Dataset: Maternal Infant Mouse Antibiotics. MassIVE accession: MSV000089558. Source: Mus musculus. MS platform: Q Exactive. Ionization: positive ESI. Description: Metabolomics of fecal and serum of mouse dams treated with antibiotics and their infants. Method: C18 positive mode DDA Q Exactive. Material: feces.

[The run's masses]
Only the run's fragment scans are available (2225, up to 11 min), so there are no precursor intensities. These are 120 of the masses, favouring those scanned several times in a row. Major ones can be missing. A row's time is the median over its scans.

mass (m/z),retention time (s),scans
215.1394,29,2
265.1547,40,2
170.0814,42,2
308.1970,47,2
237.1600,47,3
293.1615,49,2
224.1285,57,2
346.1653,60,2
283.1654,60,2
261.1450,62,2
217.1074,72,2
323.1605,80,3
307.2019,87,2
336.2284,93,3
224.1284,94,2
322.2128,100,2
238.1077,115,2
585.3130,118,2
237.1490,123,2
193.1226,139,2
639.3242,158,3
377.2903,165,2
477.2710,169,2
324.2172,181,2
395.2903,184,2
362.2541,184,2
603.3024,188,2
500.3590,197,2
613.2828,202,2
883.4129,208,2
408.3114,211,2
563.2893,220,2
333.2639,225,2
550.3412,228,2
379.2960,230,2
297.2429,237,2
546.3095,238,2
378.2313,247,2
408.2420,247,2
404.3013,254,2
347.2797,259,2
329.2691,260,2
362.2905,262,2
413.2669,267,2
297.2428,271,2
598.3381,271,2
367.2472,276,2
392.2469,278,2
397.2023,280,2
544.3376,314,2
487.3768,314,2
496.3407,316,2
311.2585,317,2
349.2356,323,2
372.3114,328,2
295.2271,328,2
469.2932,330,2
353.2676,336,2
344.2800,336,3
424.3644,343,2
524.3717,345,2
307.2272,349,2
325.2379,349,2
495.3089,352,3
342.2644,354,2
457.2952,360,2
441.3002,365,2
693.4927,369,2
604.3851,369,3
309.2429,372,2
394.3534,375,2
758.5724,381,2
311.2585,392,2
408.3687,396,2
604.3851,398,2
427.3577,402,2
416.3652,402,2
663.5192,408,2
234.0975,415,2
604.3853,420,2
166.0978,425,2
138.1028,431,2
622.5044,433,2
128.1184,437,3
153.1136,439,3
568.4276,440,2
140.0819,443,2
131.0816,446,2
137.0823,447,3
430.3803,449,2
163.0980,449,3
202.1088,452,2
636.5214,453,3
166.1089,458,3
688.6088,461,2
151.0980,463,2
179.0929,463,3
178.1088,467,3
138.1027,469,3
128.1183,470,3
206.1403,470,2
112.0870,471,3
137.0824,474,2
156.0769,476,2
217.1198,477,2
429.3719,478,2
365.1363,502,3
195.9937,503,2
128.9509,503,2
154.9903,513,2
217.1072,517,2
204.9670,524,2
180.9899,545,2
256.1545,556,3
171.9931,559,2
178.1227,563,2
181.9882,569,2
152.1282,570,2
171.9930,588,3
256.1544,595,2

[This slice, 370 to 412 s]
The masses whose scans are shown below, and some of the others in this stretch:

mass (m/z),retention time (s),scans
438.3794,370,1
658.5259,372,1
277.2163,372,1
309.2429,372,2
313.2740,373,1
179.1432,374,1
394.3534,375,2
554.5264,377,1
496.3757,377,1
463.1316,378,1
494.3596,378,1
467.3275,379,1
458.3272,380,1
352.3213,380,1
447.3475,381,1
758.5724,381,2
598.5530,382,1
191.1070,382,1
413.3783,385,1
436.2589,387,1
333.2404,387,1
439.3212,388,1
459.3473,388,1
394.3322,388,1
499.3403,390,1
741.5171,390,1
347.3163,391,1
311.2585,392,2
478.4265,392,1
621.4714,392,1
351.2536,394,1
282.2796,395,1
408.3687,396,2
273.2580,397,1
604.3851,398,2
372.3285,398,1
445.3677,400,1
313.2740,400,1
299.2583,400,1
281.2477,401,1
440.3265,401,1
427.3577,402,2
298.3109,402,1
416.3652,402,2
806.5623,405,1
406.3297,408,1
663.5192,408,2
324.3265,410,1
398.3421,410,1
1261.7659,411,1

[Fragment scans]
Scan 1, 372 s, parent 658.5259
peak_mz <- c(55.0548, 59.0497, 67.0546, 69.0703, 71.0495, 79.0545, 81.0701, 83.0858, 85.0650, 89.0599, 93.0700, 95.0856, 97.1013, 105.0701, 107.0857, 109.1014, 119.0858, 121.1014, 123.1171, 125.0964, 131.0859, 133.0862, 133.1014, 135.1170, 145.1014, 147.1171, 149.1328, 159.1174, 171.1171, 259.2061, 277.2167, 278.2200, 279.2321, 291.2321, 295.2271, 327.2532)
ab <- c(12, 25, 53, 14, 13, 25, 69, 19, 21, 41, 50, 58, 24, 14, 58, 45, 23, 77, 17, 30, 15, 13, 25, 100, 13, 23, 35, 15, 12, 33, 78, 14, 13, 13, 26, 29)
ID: Likely formula C37H68O8 ([M+NH4]+, ion C37H72NO8+).
Peak formulas, by exact mass: m/z 327.2532 C19H35O4+ | m/z 295.2271 C18H31O3+ | m/z 291.2321 C19H31O2+ | m/z 279.2321 C18H31O2+ | m/z 277.2167 C18H29O2+ | m/z 259.2061 C18H27O+ | m/z 171.1171 C13H15+ | m/z 159.1174 C12H15+ | m/z 149.1328 C11H17+ | m/z 147.1171 C11H15+ | m/z 145.1014 C11H13+ | m/z 135.1170 C10H15+ | m/z 133.1014 C10H13+ | m/z 131.0859 C10H11+ | m/z 125.0964 C8H13O+ | m/z 123.1171 C9H15+ | m/z 119.0858 C9H11+ | m/z 109.1014 C8H13+ | m/z 107.0857 C8H11+ | m/z 105.0701 C8H9+ | m/z 97.1013 C7H13+ | m/z 95.0856 C7H11+ | m/z 93.0700 C7H9+ | m/z 85.0650 C5H9O+ | m/z 83.0858 C6H11+ | m/z 81.0701 C6H9+ | m/z 79.0545 C6H7+ | m/z 71.0495 C4H7O+ | m/z 69.0703 C5H9+ | m/z 67.0546 C5H7+ | m/z 59.0497 C3H7O+ | m/z 55.0548 C4H7+

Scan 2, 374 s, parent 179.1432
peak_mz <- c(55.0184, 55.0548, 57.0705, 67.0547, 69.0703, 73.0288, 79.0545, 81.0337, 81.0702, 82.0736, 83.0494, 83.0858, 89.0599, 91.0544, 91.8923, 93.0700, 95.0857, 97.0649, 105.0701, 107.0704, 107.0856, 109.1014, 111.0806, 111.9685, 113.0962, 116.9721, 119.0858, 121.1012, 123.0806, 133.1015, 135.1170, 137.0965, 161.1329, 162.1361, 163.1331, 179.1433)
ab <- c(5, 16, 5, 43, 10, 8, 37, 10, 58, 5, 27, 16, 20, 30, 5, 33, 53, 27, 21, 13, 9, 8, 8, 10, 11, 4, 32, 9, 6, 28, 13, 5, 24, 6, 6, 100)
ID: Ion formula C12H19O+; adduct and structure open.
Peak formulas, by exact mass: m/z 179.1433 precursor | m/z 161.1329 C12H17+ (loss of H2O) | m/z 137.0965 C9H13O+ (loss of C3H6) | m/z 135.1170 C10H15+ (loss of C2H4O) | m/z 133.1015 C10H13+ (loss of C2H6O) | m/z 123.0806 C8H11O+ (loss of C4H8) | m/z 119.0858 C9H11+ (loss of C3H8O) | m/z 113.0962 C7H13O+ (loss of C5H6) | m/z 111.0806 C7H11O+ (loss of C5H8) | m/z 109.1014 C8H13+ (loss of C4H6O) | m/z 107.0856 C8H11+ (loss of C4H8O) | m/z 105.0701 C8H9+ (loss of C4H10O) | m/z 97.0649 C6H9O+ (loss of C6H10) | m/z 95.0857 C7H11+ (loss of C5H8O) | m/z 93.0700 C7H9+ (loss of C5H10O) | m/z 91.0544 C7H7+ (loss of C5H12O) | m/z 83.0858 C6H11+ (loss of C6H8O) | m/z 83.0494 C5H7O+ (loss of C7H12) | m/z 81.0702 C6H9+ (loss of C6H10O) | m/z 81.0337 C5H5O+ (loss of C7H14) | m/z 79.0545 C6H7+ (loss of C6H12O) | m/z 69.0703 C5H9+ (loss of C7H10O) | m/z 67.0547 C5H7+ (loss of C7H12O) | m/z 57.0705 C4H9+ (loss of C8H10O) | m/z 55.0548 C4H7+ (loss of C8H12O) | m/z 55.0184 C3H3O+ (loss of C9H16)

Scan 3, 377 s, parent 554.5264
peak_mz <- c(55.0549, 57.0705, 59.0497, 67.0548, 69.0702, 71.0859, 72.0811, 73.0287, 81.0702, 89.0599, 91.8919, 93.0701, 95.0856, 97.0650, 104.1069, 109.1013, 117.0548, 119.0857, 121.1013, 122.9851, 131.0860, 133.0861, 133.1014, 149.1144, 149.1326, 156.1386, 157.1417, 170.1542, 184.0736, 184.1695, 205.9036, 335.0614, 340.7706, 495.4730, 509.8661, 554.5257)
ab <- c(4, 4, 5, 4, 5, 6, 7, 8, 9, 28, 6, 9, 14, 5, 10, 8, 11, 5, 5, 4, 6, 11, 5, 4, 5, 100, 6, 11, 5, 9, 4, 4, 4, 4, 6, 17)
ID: Small ions: 170.1542 C10H20NO+, 156.1386 C9H18NO+, 133.1014 C10H13+, 133.0861 C6H13O3+, 131.0860 C10H11+, 119.0857 C9H11+, 117.0548 C5H9O3+, 109.1013 C8H13+, 104.1069 C5H14NO+, 97.0650 C6H9O+, 95.0856 C7H11+, 93.0701 C7H9+, 89.0599 C4H9O2+, 81.0702 C6H9+, 73.0287 C3H5O2+, 72.0811 C4H10N+, 71.0859 C5H11+, 69.0702 C5H9+. Commonly read as 89.0599 (polyethylene glycol unit), though other structures fit. No formula scored well. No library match.

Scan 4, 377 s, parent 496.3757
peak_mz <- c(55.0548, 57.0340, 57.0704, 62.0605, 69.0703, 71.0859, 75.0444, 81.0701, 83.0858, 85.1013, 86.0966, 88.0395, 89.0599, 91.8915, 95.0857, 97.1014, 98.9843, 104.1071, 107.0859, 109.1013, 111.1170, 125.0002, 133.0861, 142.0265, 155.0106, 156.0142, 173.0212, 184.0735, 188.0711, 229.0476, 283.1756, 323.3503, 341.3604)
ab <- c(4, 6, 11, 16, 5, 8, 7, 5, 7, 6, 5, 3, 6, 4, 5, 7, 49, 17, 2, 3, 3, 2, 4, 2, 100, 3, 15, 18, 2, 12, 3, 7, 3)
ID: [M+H]+ of LPE O-20:0, C25H54NO6P.
Peak formulas, by exact mass: m/z 184.0735 C5H15NO4P+ | m/z 173.0212 C3H10O6P+ | m/z 155.0106 C3H8O5P+ | m/z 104.1071 C5H14NO+ | m/z 98.9843 H4O4P+ | m/z 97.1014 C7H13+ | m/z 95.0857 C7H11+ | m/z 86.0966 C5H12N+ | m/z 85.1013 C6H13+ | m/z 83.0858 C6H11+ | m/z 81.0701 C6H9+ | m/z 75.0444 C3H7O2+ | m/z 71.0859 C5H11+ | m/z 69.0703 C5H9+ | m/z 62.0605 C2H8NO+ | m/z 57.0704 C4H9+ | m/z 57.0340 C3H5O+

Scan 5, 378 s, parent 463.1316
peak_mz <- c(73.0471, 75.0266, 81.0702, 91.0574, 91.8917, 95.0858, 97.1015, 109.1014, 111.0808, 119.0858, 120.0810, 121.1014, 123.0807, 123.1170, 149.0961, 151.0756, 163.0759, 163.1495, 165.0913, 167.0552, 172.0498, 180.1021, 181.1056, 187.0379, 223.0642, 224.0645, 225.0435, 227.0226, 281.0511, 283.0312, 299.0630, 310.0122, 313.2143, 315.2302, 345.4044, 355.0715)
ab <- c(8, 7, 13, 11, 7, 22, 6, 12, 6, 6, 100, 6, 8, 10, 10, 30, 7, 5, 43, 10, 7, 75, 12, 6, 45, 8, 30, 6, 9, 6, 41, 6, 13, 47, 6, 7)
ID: Likely metal adduct ion.

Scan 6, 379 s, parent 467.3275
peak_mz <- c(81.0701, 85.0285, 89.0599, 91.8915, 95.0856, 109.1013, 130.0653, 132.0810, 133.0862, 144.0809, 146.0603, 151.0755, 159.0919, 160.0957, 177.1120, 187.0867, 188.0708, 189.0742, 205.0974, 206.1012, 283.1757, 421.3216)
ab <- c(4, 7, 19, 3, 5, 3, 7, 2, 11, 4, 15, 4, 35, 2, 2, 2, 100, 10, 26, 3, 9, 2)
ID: Likely formula C29H42N2O3 ([M+H]+, ion C29H43N2O3+). Likely class: Carboxylic acids and derivatives.
Peak formulas, by exact mass: m/z 205.0974 C11H13N2O2+ | m/z 188.0708 C11H10NO2+ | m/z 159.0919 C10H11N2+ | m/z 146.0603 C9H8NO+ | m/z 144.0809 C10H10N+ | m/z 130.0653 C9H8N+ | m/z 95.0856 C7H11+ | m/z 85.0285 C4H5O2+ | m/z 81.0701 C6H9+

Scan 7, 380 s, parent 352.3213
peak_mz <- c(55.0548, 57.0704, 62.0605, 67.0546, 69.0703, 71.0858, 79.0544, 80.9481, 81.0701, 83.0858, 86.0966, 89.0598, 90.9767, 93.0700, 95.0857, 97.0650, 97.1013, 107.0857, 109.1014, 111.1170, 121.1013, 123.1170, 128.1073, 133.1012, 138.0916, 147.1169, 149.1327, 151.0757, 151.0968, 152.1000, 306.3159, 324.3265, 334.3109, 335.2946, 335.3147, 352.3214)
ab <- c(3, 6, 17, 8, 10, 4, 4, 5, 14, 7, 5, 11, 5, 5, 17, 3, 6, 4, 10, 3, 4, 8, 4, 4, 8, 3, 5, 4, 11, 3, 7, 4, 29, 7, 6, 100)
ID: NAE 20:2, C22H41NO2, [M+H]+; N-acylethanolamine by its class-specific fragments.
Peak formulas, by exact mass: m/z 352.3214 precursor | m/z 335.2946 C22H39O2+ (loss of NH3) | m/z 334.3109 C22H40NO+ (loss of H2O) | m/z 324.3265 C21H42NO+ (loss of CO) | m/z 306.3159 C21H40N+ (loss of CH2O2) | m/z 151.0757 C9H11O2+ | m/z 149.1327 C11H17+ | m/z 147.1169 C11H15+ | m/z 138.0916 C8H12NO+ | m/z 133.1012 C10H13+ | m/z 128.1073 C7H14NO+ | m/z 123.1170 C9H15+ | m/z 111.1170 C8H15+ | m/z 109.1014 C8H13+ | m/z 107.0857 C8H11+ | m/z 97.1013 C7H13+ | m/z 97.0650 C6H9O+ | m/z 95.0857 C7H11+ | m/z 93.0700 C7H9+ | m/z 83.0858 C6H11+ | m/z 81.0701 C6H9+ | m/z 79.0544 C6H7+ | m/z 71.0858 C5H11+ | m/z 69.0703 C5H9+ | m/z 67.0546 C5H7+ | m/z 62.0605 C2H8NO+ | m/z 57.0704 C4H9+ | m/z 55.0548 C4H7+

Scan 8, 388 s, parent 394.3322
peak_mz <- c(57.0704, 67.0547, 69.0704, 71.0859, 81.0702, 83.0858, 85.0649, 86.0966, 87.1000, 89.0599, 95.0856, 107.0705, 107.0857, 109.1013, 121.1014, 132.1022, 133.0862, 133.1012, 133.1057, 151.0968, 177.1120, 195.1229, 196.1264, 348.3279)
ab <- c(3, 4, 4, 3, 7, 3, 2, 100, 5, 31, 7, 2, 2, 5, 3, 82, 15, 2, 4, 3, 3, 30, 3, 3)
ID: Likely formula C24H43NO3 ([M+H]+, ion C24H44NO3+).
Peak formulas, by exact mass: m/z 132.1022 C6H14NO2+ | m/z 109.1013 C8H13+ | m/z 95.0856 C7H11+ | m/z 86.0966 C5H12N+ | m/z 81.0702 C6H9+ | m/z 69.0704 C5H9+ | m/z 67.0547 C5H7+

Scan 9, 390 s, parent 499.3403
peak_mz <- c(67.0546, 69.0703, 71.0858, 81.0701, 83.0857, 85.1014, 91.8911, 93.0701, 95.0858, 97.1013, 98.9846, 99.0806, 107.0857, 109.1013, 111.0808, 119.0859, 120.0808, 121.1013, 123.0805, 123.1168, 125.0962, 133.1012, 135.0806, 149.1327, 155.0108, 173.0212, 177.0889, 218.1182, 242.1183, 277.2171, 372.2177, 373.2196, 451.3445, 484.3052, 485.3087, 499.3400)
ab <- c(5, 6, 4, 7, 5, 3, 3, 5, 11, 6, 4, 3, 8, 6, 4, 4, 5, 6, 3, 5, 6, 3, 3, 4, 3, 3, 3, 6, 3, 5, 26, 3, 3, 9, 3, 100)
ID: Small ions: 149.1327 C11H17+, 135.0806 C9H11O+, 133.1012 C10H13+, 125.0962 C8H13O+, 123.1168 C9H15+, 123.0805 C8H11O+, 120.0808 C8H10N+, 119.0859 C9H11+, 111.0808 C7H11O+, 109.1013 C8H13+, 107.0857 C8H11+, 99.0806 C6H11O+, 97.1013 C7H13+, 95.0858 C7H11+, 93.0701 C7H9+, 85.1014 C6H13+, 83.0857 C6H11+, 81.0701 C6H9+, 71.0858 C5H11+, 69.0703 C5H9+, 67.0546 C5H7+. Commonly read as 120.0808 (phenylalanine immonium), though other structures fit. No formula scored well. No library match.

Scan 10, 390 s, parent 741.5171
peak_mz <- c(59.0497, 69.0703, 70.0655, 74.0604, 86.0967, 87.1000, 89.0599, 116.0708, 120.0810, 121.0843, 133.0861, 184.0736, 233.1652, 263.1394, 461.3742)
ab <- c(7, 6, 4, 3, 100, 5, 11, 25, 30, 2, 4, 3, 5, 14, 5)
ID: Likely formula C42H68N4O7 ([M+H]+, ion C42H69N4O7+).
Peak formulas, by exact mass: m/z 461.3742 C28H49N2O3+ | m/z 263.1394 C14H19N2O3+ | m/z 233.1652 C14H21N2O+ | m/z 120.0810 C8H10N+ | m/z 116.0708 C5H10NO2+ | m/z 86.0967 C5H12N+ | m/z 69.0703 C5H9+ | m/z 59.0497 C3H7O+

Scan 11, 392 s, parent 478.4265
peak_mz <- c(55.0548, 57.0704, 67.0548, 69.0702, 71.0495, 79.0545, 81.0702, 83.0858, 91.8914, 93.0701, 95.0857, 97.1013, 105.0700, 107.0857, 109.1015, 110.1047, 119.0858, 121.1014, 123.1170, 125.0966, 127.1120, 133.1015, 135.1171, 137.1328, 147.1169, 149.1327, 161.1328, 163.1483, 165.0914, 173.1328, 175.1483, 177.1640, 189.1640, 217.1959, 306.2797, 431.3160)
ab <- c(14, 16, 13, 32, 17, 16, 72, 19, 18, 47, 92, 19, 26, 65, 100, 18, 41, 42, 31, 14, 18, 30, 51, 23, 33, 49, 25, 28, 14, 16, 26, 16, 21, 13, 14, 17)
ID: Ion formula C30H56NO3+; adduct and structure open. Likely class: Prenol lipids.
Peak formulas, by exact mass: m/z 306.2797 C20H36NO+ (loss of C10H20O2) | m/z 217.1959 C16H25+ | m/z 189.1640 C14H21+ | m/z 177.1640 C13H21+ | m/z 175.1483 C13H19+ | m/z 173.1328 C13H17+ | m/z 165.0914 C10H13O2+ | m/z 163.1483 C12H19+ | m/z 161.1328 C12H17+ | m/z 149.1327 C11H17+ | m/z 147.1169 C11H15+ | m/z 137.1328 C10H17+ | m/z 135.1171 C10H15+ | m/z 133.1015 C10H13+ | m/z 127.1120 C8H15O+ | m/z 125.0966 C8H13O+ | m/z 123.1170 C9H15+ | m/z 119.0858 C9H11+ | m/z 109.1015 C8H13+ | m/z 107.0857 C8H11+ | m/z 105.0700 C8H9+ | m/z 97.1013 C7H13+ | m/z 95.0857 C7H11+ | m/z 93.0701 C7H9+ | m/z 83.0858 C6H11+ | m/z 81.0702 C6H9+ | m/z 79.0545 C6H7+ | m/z 71.0495 C4H7O+ | m/z 69.0702 C5H9+ | m/z 67.0548 C5H7+ | m/z 57.0704 C4H9+ | m/z 55.0548 C4H7+

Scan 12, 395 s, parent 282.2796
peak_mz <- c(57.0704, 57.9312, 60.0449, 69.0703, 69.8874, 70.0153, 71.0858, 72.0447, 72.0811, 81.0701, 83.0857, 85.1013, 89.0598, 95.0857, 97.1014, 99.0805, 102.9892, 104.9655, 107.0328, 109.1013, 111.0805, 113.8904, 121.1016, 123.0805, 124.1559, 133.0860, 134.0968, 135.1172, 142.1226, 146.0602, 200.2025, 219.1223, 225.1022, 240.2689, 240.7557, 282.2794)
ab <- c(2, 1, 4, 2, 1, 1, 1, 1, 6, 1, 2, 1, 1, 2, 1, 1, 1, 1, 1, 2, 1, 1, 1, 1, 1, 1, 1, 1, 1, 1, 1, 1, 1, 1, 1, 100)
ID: Likely formula C18H35NO ([M+H]+, ion C18H36NO+).
Peak formulas, by exact mass: m/z 282.2794 precursor | m/z 240.2689 C16H34N+ (loss of C2H2O) | m/z 142.1226 C8H16NO+ (loss of C10H20) | m/z 135.1172 C10H15+ | m/z 123.0805 C8H11O+ | m/z 111.0805 C7H11O+ (loss of C11H25N) | m/z 109.1013 C8H13+ (loss of C10H23NO) | m/z 99.0805 C6H11O+ (loss of C12H25N) | m/z 97.1014 C7H13+ (loss of C11H23NO) | m/z 95.0857 C7H11+ (loss of C11H25NO) | m/z 85.1013 C6H13+ (loss of C12H23NO) | m/z 83.0857 C6H11+ (loss of C12H25NO) | m/z 81.0701 C6H9+ | m/z 72.0811 C4H10N+ | m/z 72.0447 C3H6NO+ | m/z 71.0858 C5H11+ | m/z 69.0703 C5H9+ | m/z 60.0449 C2H6NO+ | m/z 57.0704 C4H9+

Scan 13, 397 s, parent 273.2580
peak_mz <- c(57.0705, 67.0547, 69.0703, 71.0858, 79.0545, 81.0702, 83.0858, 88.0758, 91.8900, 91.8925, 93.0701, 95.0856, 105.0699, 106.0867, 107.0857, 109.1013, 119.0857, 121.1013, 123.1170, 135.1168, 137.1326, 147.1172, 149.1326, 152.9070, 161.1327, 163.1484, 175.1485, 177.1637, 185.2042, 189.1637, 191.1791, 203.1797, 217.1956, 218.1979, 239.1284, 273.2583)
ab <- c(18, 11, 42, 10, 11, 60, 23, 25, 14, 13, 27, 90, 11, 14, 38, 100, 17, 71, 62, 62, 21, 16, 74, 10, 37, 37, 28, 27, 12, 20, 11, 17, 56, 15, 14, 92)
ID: Ion formula C20H33+; adduct and structure open.
Peak formulas, by exact mass: m/z 273.2583 precursor | m/z 217.1956 C16H25+ (loss of C4H8) | m/z 203.1797 C15H23+ (loss of C5H10) | m/z 191.1791 C14H23+ (loss of C6H10) | m/z 189.1637 C14H21+ (loss of C6H12) | m/z 177.1637 C13H21+ (loss of C7H12) | m/z 175.1485 C13H19+ (loss of C7H14) | m/z 163.1484 C12H19+ (loss of C8H14) | m/z 161.1327 C12H17+ (loss of C8H16) | m/z 149.1326 C11H17+ (loss of C9H16) | m/z 147.1172 C11H15+ (loss of C9H18) | m/z 137.1326 C10H17+ (loss of C10H16) | m/z 135.1168 C10H15+ (loss of C10H18) | m/z 123.1170 C9H15+ (loss of C11H18) | m/z 119.0857 C9H11+ (loss of C11H22) | m/z 109.1013 C8H13+ (loss of C12H20) | m/z 107.0857 C8H11+ (loss of C12H22) | m/z 105.0699 C8H9+ (loss of C12H24) | m/z 95.0856 C7H11+ (loss of C13H22) | m/z 93.0701 C7H9+ (loss of C13H24) | m/z 83.0858 C6H11+ (loss of C14H22) | m/z 81.0702 C6H9+ (loss of C14H24) | m/z 79.0545 C6H7+ (loss of C14H26) | m/z 71.0858 C5H11+ | m/z 69.0703 C5H9+ | m/z 67.0547 C5H7+ | m/z 57.0705 C4H9+

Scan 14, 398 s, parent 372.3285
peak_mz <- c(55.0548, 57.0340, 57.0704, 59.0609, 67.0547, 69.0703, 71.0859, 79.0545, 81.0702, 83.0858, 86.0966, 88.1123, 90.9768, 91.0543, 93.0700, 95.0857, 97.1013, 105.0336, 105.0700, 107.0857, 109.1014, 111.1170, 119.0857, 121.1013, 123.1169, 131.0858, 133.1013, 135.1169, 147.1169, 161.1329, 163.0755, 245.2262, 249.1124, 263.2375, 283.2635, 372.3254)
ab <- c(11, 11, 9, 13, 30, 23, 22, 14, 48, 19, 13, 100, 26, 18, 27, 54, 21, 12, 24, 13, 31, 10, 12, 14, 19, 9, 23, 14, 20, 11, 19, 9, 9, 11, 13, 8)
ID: Small ions: 161.1329 C12H17+, 147.1169 C11H15+, 135.1169 C10H15+, 133.1013 C10H13+, 131.0858 C10H11+, 123.1169 C9H15+, 119.0857 C9H11+, 111.1170 C8H15+, 109.1014 C8H13+, 107.0857 C8H11+, 105.0700 C8H9+, 97.1013 C7H13+, 95.0857 C7H11+, 93.0700 C7H9+, 91.0543 C7H7+, 88.1123 C5H14N+, 86.0966 C5H12N+, 83.0858 C6H11+, 81.0702 C6H9+, 79.0545 C6H7+, 71.0859 C5H11+, 69.0703 C5H9+, 67.0547 C5H7+, 59.0609 C2H7N2+, 57.0704 C4H9+, 57.0340 C3H5O+. Commonly read as 91.0543 (benzyl or tropylium), though other structures fit. No formula scored well. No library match.

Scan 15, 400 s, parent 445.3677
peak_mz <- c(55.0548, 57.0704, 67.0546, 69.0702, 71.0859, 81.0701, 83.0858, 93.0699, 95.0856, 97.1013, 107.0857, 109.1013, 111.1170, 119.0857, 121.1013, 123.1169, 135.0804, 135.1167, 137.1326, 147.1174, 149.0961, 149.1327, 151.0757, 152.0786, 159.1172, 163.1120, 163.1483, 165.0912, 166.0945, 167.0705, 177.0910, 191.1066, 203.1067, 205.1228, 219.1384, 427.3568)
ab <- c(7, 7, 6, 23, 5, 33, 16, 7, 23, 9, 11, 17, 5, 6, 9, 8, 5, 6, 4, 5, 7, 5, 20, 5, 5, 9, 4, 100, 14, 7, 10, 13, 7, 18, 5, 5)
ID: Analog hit: Cholestan-3-One | CC(C)CCCC(C)C1CCC2C3CCC4CC(=O)CCC4(C)C3CCC12C | [M+H]+ | delta +58.0055 | +C2H2O2. Ion C29H49O3+, neutral C29H48O3. Treat the relationship as a lead only.
Peak formulas, by exact mass: m/z 219.1384 C14H19O2+ | m/z 205.1228 C13H17O2+ | m/z 203.1067 C13H15O2+ | m/z 191.1066 C12H15O2+ | m/z 177.0910 C11H13O2+ | m/z 165.0912 C10H13O2+ | m/z 163.1483 C12H19+ | m/z 159.1172 C12H15+ | m/z 151.0757 C9H11O2+ | m/z 149.1327 C11H17+ | m/z 147.1174 C11H15+ | m/z 137.1326 C10H17+ | m/z 135.1167 C10H15+ | m/z 123.1169 C9H15+ | m/z 119.0857 C9H11+ | m/z 111.1170 C8H15+ | m/z 109.1013 C8H13+ | m/z 107.0857 C8H11+ | m/z 97.1013 C7H13+ | m/z 95.0856 C7H11+ | m/z 93.0699 C7H9+ | m/z 83.0858 C6H11+ | m/z 81.0701 C6H9+ | m/z 71.0859 C5H11+ | m/z 69.0702 C5H9+ | m/z 67.0546 C5H7+ | m/z 57.0704 C4H9+ | m/z 55.0548 C4H7+

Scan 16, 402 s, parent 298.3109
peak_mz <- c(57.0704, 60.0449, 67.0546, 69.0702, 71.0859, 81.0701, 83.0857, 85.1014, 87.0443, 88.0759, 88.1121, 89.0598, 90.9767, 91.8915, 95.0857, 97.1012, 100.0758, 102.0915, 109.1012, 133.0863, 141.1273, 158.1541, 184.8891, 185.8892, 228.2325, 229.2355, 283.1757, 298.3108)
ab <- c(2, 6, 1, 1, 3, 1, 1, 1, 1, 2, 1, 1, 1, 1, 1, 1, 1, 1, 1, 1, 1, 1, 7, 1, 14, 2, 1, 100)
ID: Likely formula C19H39NO ([M+H]+, ion C19H40NO+).
Peak formulas, by exact mass: m/z 298.3108 precursor | m/z 228.2325 C14H30NO+ (loss of C5H10) | m/z 141.1273 C9H17O+ (loss of C10H23N) | m/z 109.1012 C8H13+ | m/z 102.0915 C5H12NO+ (loss of C14H28) | m/z 100.0758 C5H10NO+ (loss of C14H30) | m/z 97.1012 C7H13+ | m/z 95.0857 C7H11+ | m/z 88.1121 C5H14N+ | m/z 88.0759 C4H10NO+ | m/z 85.1014 C6H13+ | m/z 81.0701 C6H9+ | m/z 71.0859 C5H11+ | m/z 69.0702 C5H9+ | m/z 67.0546 C5H7+ | m/z 60.0449 C2H6NO+ | m/z 57.0704 C4H9+

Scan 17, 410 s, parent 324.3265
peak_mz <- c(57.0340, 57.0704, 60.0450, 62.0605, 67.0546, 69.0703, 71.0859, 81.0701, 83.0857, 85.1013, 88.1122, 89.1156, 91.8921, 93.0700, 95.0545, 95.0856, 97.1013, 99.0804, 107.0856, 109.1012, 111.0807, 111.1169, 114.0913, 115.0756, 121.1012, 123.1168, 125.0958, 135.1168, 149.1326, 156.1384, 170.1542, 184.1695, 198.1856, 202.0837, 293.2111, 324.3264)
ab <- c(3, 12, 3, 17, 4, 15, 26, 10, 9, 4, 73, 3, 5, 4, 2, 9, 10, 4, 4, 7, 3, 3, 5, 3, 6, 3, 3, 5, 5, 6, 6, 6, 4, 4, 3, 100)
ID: Ion formula C21H42NO+; adduct and structure open.
Peak formulas, by exact mass: m/z 324.3264 precursor | m/z 198.1856 C12H24NO+ (loss of C9H18) | m/z 184.1695 C11H22NO+ (loss of C10H20) | m/z 170.1542 C10H20NO+ (loss of C11H22) | m/z 156.1384 C9H18NO+ (loss of C12H24) | m/z 149.1326 C11H17+ | m/z 135.1168 C10H15+ | m/z 125.0958 C8H13O+ (loss of C13H29N) | m/z 114.0913 C6H12NO+ | m/z 109.1012 C8H13+ | m/z 107.0856 C8H11+ | m/z 99.0804 C6H11O+ | m/z 97.1013 C7H13+ | m/z 95.0856 C7H11+ | m/z 93.0700 C7H9+ | m/z 88.1122 C5H14N+ | m/z 85.1013 C6H13+ | m/z 83.0857 C6H11+ | m/z 81.0701 C6H9+ | m/z 71.0859 C5H11+ | m/z 69.0703 C5H9+ | m/z 67.0546 C5H7+ | m/z 62.0605 C2H8NO+ | m/z 60.0450 C2H6NO+ | m/z 57.0704 C4H9+

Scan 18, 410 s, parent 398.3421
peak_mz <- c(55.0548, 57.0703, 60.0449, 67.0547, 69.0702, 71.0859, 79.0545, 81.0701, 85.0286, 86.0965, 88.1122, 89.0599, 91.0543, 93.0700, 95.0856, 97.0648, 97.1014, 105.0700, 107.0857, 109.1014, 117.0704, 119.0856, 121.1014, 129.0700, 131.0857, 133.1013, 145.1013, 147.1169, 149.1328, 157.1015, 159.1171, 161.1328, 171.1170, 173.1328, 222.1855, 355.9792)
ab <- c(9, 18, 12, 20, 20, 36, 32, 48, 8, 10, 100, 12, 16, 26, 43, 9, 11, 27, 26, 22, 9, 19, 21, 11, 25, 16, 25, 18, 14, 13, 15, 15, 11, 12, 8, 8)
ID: Level 3: C27H43NO | [M+H]+ | *NCCCCC with * = one 22:6 acyl chain or isomer.
Peak formulas, by exact mass: m/z 173.1328 C13H17+ | m/z 171.1170 C13H15+ | m/z 161.1328 C12H17+ | m/z 159.1171 C12H15+ | m/z 157.1015 C12H13+ | m/z 147.1169 C11H15+ | m/z 145.1013 C11H13+ | m/z 133.1013 C10H13+ | m/z 131.0857 C10H11+ | m/z 129.0700 C10H9+ | m/z 119.0856 C9H11+ | m/z 117.0704 C9H9+ | m/z 109.1014 C8H13+ | m/z 107.0857 C8H11+ | m/z 105.0700 C8H9+ | m/z 95.0856 C7H11+ | m/z 93.0700 C7H9+ | m/z 91.0543 C7H7+ | m/z 88.1122 C5H14N+ | m/z 86.0965 C5H12N+ | m/z 81.0701 C6H9+ | m/z 79.0545 C6H7+ | m/z 71.0859 C5H11+ | m/z 69.0702 C5H9+ | m/z 67.0547 C5H7+ | m/z 57.0703 C4H9+ | m/z 55.0548 C4H7+

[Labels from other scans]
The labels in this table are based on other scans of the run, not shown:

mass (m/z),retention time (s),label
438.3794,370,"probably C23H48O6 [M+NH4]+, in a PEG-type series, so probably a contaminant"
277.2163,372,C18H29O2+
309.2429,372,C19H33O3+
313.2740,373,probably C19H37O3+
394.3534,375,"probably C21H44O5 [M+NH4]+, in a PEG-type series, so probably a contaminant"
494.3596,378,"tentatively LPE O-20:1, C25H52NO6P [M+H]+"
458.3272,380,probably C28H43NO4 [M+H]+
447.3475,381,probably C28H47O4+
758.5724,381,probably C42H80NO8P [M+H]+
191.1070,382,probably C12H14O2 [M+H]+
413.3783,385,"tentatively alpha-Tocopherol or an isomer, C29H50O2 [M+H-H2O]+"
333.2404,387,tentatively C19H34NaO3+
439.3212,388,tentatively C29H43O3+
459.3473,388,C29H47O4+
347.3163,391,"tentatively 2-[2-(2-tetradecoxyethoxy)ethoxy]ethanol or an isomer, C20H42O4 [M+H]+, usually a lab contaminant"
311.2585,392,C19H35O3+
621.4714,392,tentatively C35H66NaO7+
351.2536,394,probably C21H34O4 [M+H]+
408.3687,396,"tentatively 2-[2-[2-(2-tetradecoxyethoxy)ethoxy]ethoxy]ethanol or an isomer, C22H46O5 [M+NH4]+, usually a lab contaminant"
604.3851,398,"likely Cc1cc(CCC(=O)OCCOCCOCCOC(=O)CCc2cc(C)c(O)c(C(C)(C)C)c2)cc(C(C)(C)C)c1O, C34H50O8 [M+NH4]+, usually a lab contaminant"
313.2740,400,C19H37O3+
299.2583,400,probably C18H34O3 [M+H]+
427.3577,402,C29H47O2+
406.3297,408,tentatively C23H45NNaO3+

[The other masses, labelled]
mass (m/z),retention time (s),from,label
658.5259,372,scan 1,probably C37H68O8 [M+NH4]+
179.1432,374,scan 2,C12H19O+
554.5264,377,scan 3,not assigned
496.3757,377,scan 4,"LPE O-20:0, C25H54NO6P [M+H]+"
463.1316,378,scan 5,probably a metal adduct ion
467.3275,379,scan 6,probably C29H42N2O3 [M+H]+
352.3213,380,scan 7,"NAE 20:2, C22H41NO2 [M+H]+"
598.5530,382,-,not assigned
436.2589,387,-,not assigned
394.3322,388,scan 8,probably C24H43NO3 [M+H]+
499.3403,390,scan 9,not assigned
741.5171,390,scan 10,probably C42H68N4O7 [M+H]+
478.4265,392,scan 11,C30H56NO3+
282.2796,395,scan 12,probably C18H35NO [M+H]+
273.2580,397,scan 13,C20H33+
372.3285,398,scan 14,not assigned
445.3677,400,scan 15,probably C29H48O3 [M+H]+
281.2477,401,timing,probably [M+H-H2O]+ of the molecule that gives 299.2583 (C18H34O3)
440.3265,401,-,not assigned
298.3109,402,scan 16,probably C19H39NO [M+H]+
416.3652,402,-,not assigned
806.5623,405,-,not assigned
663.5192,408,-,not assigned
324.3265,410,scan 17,C21H42NO+
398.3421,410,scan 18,probably C27H43NO [M+H]+
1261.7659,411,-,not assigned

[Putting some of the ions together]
- At 400 s, 2 masses probably come from one molecule, C18H34O3: 299.2583 [M+H]+ and 281.2477 [M+H-H2O]+.